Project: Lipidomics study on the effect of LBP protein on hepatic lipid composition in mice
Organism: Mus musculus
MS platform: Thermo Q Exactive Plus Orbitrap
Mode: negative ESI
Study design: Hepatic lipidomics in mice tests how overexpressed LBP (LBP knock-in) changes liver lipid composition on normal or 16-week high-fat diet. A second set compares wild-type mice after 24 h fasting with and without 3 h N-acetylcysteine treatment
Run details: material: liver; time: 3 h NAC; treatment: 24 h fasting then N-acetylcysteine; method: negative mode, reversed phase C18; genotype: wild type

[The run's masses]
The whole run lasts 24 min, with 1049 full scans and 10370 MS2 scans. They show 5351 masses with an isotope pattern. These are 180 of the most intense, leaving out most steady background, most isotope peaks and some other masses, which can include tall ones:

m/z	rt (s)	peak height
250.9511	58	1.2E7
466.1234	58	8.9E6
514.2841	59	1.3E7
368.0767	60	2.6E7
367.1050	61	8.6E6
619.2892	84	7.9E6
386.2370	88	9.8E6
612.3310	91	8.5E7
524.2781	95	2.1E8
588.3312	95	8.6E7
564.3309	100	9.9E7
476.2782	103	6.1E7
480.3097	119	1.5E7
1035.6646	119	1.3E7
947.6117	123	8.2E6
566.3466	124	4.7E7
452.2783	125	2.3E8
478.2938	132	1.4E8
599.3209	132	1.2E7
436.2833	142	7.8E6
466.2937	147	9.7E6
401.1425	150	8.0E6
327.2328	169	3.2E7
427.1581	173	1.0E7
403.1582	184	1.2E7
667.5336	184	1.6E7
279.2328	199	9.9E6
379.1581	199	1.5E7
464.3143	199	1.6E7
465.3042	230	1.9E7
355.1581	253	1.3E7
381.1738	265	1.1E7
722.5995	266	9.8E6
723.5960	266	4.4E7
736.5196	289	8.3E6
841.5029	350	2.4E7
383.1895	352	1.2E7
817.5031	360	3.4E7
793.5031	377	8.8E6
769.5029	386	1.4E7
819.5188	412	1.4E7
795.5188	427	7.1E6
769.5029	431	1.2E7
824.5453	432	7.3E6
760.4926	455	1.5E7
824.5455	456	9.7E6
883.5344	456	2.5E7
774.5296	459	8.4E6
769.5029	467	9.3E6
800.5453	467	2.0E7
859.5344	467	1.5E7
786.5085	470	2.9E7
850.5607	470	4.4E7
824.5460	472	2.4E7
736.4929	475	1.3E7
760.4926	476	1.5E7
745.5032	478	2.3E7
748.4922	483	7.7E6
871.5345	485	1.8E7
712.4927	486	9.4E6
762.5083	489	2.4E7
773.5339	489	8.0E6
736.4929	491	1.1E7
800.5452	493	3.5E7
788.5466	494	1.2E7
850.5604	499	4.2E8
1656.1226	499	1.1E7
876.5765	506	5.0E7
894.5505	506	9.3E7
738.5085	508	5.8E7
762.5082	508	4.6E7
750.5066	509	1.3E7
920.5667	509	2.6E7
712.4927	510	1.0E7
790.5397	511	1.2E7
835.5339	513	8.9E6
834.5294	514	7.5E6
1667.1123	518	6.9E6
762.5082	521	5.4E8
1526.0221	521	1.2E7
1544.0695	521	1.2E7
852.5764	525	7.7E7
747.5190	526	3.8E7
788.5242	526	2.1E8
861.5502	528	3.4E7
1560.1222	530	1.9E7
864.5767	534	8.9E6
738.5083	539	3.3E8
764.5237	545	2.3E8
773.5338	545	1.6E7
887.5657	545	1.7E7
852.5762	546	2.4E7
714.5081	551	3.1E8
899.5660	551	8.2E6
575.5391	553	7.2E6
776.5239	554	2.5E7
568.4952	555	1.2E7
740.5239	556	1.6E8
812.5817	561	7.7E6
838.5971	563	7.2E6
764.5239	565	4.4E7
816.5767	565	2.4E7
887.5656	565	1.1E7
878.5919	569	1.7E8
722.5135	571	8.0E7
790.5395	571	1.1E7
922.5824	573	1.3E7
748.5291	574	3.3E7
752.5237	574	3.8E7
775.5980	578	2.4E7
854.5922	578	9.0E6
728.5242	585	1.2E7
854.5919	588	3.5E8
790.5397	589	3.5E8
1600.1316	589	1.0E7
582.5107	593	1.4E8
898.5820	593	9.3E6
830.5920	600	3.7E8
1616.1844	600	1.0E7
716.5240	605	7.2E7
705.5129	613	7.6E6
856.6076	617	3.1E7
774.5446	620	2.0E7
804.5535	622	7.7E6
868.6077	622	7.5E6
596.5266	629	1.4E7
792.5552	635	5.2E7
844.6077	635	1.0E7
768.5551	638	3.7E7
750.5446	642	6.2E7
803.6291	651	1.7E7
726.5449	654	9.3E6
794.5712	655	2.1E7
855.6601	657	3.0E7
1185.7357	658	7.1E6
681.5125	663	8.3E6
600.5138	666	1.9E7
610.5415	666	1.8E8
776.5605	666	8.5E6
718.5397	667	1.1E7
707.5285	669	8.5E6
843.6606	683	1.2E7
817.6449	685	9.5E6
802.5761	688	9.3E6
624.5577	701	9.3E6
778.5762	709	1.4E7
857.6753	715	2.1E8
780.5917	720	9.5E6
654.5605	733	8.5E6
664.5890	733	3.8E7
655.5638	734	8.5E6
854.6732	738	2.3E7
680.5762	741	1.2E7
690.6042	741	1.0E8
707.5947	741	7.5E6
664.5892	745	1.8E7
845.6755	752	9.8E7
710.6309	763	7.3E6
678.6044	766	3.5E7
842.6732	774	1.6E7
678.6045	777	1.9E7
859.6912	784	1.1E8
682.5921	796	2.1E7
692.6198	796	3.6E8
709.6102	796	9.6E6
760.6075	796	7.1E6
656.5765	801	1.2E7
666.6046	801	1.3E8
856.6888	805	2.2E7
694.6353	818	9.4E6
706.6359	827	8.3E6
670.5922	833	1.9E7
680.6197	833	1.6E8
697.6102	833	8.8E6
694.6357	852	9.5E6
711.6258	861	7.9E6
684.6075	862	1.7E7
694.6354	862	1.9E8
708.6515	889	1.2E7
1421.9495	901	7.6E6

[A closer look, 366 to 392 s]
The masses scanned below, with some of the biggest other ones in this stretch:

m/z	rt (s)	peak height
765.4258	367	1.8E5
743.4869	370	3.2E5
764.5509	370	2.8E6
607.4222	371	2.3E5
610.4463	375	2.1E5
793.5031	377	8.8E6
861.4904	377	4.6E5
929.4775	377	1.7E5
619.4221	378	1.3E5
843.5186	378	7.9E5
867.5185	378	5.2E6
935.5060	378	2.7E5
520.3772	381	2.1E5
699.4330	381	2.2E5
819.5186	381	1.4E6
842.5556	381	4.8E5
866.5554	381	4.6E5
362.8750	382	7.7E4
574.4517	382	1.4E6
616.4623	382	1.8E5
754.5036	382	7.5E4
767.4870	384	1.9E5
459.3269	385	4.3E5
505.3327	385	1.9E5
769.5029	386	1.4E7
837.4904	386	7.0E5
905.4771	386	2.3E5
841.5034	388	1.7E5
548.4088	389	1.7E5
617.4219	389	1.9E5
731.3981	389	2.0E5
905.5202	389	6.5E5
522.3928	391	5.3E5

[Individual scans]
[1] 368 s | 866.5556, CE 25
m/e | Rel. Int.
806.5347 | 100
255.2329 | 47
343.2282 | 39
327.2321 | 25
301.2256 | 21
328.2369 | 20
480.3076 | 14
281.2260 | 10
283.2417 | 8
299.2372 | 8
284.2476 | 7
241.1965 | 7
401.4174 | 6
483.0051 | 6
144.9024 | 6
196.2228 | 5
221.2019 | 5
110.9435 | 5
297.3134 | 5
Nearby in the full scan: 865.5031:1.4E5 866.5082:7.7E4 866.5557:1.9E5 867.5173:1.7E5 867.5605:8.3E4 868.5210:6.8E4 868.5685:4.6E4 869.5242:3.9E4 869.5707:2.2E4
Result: Assigned product ions: 806.5347 C45H77NO9P-, 343.2282 C22H31O3-, 327.2321 C22H31O2-, 255.2329 C16H31O2-. Lipid PC 38:6;O (C46H80NO9P, [M+HCOO]-); chains and positions are not fixed.

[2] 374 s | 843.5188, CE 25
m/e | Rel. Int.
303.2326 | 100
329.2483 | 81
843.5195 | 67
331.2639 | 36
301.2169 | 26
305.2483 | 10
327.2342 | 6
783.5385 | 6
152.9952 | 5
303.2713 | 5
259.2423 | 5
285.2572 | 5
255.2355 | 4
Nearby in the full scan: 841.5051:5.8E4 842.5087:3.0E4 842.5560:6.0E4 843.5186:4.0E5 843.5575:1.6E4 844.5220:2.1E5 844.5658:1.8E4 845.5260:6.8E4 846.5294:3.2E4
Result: Peaks explained: 331.2639 C22H35O2-, 329.2483 C22H33O2-, 305.2483 C20H33O2-, 303.2326 C20H31O2-, 301.2169 C20H29O2-, 152.9952 C3H6O5P-. [M-H]- of PG 20:4_22:5, C48H77O10P (rule-based lipid annotation). Chain lengths come from the fragments; sn-positions and double-bond positions are open.

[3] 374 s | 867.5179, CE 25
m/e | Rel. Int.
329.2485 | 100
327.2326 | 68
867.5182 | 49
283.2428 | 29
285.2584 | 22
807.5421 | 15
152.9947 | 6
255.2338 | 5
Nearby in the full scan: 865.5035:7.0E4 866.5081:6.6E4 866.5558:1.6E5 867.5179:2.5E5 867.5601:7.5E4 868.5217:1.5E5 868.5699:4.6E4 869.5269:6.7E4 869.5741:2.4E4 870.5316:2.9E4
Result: Fragment formulas: 329.2485 C22H33O2-, 327.2326 C22H31O2-, 285.2584 C21H33-, 283.2428 C21H31-. Fragments are those of a phosphatidylglycerol (or its isomer BMP). Mass fits PG 22:5_22:6, C50H77O10P, as [M-H]-. Double-bond positions are not determined.

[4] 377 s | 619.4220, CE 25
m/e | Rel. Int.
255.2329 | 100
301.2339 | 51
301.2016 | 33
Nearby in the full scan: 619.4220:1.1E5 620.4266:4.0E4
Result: Peaks explained: 301.2016 C16H29O5-, 255.2329 C16H31O2-. Best ion formula, uncertain: C36H59O8-.

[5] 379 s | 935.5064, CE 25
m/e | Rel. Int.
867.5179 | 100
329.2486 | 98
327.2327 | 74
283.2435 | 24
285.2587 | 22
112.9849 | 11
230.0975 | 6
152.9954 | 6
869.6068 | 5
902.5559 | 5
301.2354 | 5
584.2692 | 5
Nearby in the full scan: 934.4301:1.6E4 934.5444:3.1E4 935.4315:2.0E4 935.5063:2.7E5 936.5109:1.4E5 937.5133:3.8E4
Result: Appears at about the same time as scan 3, and the two masses fit one molecule, C50H77O10P, as [M-H]- there and [M-H+HCOONa]- here. That would make the ion C51H77NaO12P-.

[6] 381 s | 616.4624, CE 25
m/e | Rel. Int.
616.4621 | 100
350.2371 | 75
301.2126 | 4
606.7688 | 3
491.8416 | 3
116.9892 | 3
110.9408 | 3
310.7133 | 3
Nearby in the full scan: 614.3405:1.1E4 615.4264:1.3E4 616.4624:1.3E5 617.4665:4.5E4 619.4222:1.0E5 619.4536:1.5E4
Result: Tentative formulas, best first: C34H66NO6S-, score 0.14. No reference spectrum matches.

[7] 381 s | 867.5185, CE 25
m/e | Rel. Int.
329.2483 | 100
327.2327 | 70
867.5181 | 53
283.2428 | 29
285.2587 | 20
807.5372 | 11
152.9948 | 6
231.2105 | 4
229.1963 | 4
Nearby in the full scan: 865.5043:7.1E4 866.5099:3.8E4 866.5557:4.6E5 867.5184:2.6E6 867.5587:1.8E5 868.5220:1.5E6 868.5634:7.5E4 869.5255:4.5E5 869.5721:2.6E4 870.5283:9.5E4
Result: Fragment formulas: 329.2483 C22H33O2-, 327.2327 C22H31O2-, 283.2428 C21H31-. [M-H]- of PG 22:5_22:6, C50H77O10P (rule-based lipid annotation).

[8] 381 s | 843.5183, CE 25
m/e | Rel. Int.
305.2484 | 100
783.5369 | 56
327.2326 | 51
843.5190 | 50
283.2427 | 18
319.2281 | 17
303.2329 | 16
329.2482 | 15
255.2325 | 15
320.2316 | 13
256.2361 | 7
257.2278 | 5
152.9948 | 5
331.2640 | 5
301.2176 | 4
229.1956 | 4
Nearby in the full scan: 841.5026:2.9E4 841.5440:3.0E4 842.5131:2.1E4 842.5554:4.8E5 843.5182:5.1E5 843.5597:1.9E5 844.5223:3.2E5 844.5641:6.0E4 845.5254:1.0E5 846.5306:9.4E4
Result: The fragments point to phosphatidylglycerol (or its isomer BMP): PG 20:3_22:6, C48H77O10P, [M-H]-.

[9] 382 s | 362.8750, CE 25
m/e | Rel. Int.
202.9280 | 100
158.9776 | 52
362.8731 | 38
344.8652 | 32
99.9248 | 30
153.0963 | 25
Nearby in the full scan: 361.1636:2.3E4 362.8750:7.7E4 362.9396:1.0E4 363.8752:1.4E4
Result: Reads as inorganic or metal-containing ion.

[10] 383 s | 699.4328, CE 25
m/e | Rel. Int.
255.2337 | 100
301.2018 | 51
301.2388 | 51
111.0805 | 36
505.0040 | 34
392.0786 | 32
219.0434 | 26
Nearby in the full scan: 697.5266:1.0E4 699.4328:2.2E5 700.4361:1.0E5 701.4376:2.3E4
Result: Fragment formulas: 301.2018 C16H29O5-, 255.2337 C16H31O2-. Best ion formula, uncertain: C37H63O12-.

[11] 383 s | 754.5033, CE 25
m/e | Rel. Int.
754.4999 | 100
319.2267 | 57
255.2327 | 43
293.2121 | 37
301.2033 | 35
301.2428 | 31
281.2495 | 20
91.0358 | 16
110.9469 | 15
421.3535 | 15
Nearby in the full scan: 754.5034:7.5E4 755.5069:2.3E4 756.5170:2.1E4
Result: Assigned product ions: 421.3535 C23H49O6-, 319.2267 C20H31O3-, 293.2121 C18H29O3-, 255.2327 C16H31O2-. Probably PE 36:4;O, C41H74NO9P, as [M-H]-.

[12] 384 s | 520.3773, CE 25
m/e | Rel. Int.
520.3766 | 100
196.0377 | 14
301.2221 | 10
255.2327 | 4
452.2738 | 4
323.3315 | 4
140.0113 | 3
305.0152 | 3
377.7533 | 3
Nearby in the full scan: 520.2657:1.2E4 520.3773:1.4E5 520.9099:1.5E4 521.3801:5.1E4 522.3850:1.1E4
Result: Fragments: 323.3315 C22H43O-, 255.2327 C16H31O2-, 196.0377 C5H11NO5P-, 140.0113 C2H7NO4P-. A weak lead: LPE O-22:1, C27H56NO6P, [M-H]-.

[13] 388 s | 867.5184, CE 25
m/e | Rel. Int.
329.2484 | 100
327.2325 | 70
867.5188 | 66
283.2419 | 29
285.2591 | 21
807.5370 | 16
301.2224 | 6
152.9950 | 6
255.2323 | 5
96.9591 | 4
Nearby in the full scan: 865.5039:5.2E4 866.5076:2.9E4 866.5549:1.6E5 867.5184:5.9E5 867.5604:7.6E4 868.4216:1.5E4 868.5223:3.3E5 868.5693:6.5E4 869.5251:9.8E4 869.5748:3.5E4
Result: Assigned product ions: 329.2484 C22H33O2-, 327.2325 C22H31O2-, 285.2591 C21H33-, 255.2323 C16H31O2-, 152.9950 C3H6O5P-. The fragments point to phosphatidylglycerol (or its isomer BMP): PG 22:5_22:6, C50H77O10P, [M-H]-.

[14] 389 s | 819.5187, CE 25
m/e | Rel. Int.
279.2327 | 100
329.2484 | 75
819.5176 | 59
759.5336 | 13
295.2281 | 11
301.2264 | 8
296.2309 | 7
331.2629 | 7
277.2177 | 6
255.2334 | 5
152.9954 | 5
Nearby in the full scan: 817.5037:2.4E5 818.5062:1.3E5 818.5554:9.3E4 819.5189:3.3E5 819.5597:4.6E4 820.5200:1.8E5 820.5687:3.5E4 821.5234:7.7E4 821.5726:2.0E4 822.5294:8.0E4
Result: Fragments: 329.2484 C22H33O2-, 295.2281 C18H31O3-, 279.2327 C18H31O2-, 277.2177 C18H29O2-. phosphatidylglycerol (or its isomer BMP); PG 18:2_22:5; C46H77O10P; [M-H]-.

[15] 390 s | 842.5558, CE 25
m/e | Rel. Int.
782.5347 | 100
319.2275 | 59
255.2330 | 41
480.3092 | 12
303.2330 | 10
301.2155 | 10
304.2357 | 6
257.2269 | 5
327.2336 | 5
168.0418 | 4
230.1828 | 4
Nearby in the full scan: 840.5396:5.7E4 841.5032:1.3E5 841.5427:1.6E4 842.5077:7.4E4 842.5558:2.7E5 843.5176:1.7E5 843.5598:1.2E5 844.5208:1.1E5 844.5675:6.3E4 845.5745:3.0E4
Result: Assigned product ions: 782.5347 C43H77NO9P-, 480.3092 C23H47NO7P-, 319.2275 C20H31O3-, 303.2330 C20H31O2-, 257.2269 C19H29-, 255.2330 C16H31O2-. Lipid PC 36:4;O (C44H80NO9P, [M+HCOO]-); chains and positions are not fixed.

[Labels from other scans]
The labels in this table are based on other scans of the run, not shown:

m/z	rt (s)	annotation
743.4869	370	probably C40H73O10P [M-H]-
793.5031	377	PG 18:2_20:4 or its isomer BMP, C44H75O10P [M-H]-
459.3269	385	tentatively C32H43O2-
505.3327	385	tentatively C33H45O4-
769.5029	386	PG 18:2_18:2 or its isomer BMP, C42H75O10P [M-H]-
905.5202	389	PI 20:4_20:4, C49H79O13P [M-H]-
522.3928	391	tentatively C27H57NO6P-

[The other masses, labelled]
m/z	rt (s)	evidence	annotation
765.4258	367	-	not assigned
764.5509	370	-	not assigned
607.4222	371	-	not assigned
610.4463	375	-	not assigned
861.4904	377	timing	probably [M-H+HCOONa]- of the molecule that gives 793.5031 (PG 18:2_20:4 or its isomer BMP)
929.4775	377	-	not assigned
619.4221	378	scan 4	tentatively C36H59O8-
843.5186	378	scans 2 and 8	PG 20:4_22:5 or its isomer BMP, C48H77O10P [M-H]-
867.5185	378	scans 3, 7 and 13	PG 22:5_22:6 or its isomer BMP, C50H77O10P [M-H]-
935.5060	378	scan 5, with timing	probably [M-H+HCOONa]- of the molecule that gives 867.5185 (PG 22:5_22:6 or its isomer BMP)
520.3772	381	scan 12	tentatively LPE O-22:1, C27H56NO6P [M-H]-
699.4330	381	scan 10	tentatively C37H63O12-
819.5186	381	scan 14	PG 18:2_22:5 or its isomer BMP, C46H77O10P [M-H]-
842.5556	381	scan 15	PC 36:4;O, C44H80NO9P [M+HCOO]-
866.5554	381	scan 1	PC 38:6;O, C46H80NO9P [M+HCOO]-
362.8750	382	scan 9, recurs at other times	probably an inorganic or metal-containing ion (perhaps background, or a peak's tail)
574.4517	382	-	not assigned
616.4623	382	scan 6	not assigned
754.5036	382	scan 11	likely PE 36:4;O, C41H74NO9P [M-H]-
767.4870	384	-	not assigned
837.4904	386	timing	probably [M-H+HCOONa]- of the molecule that gives 769.5029 (PG 18:2_18:2 or its isomer BMP)
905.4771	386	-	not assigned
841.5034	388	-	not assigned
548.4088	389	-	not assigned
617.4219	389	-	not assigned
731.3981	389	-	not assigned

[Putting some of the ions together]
- At 377 s, 2 masses probably come from one molecule, PG 18:2_20:4 or its isomer BMP (C44H75O10P): 793.5031 [M-H]- and 861.4904 [M-H+HCOONa]-.
- At 378 s, 2 masses probably come from one molecule, PG 22:5_22:6 or its isomer BMP (C50H77O10P): 867.5185 [M-H]- and 935.5060 [M-H+HCOONa]-.
- At 386 s, 2 masses probably come from one molecule, PG 18:2_18:2 or its isomer BMP (C42H75O10P): 769.5029 [M-H]- and 837.4904 [M-H+HCOONa]-.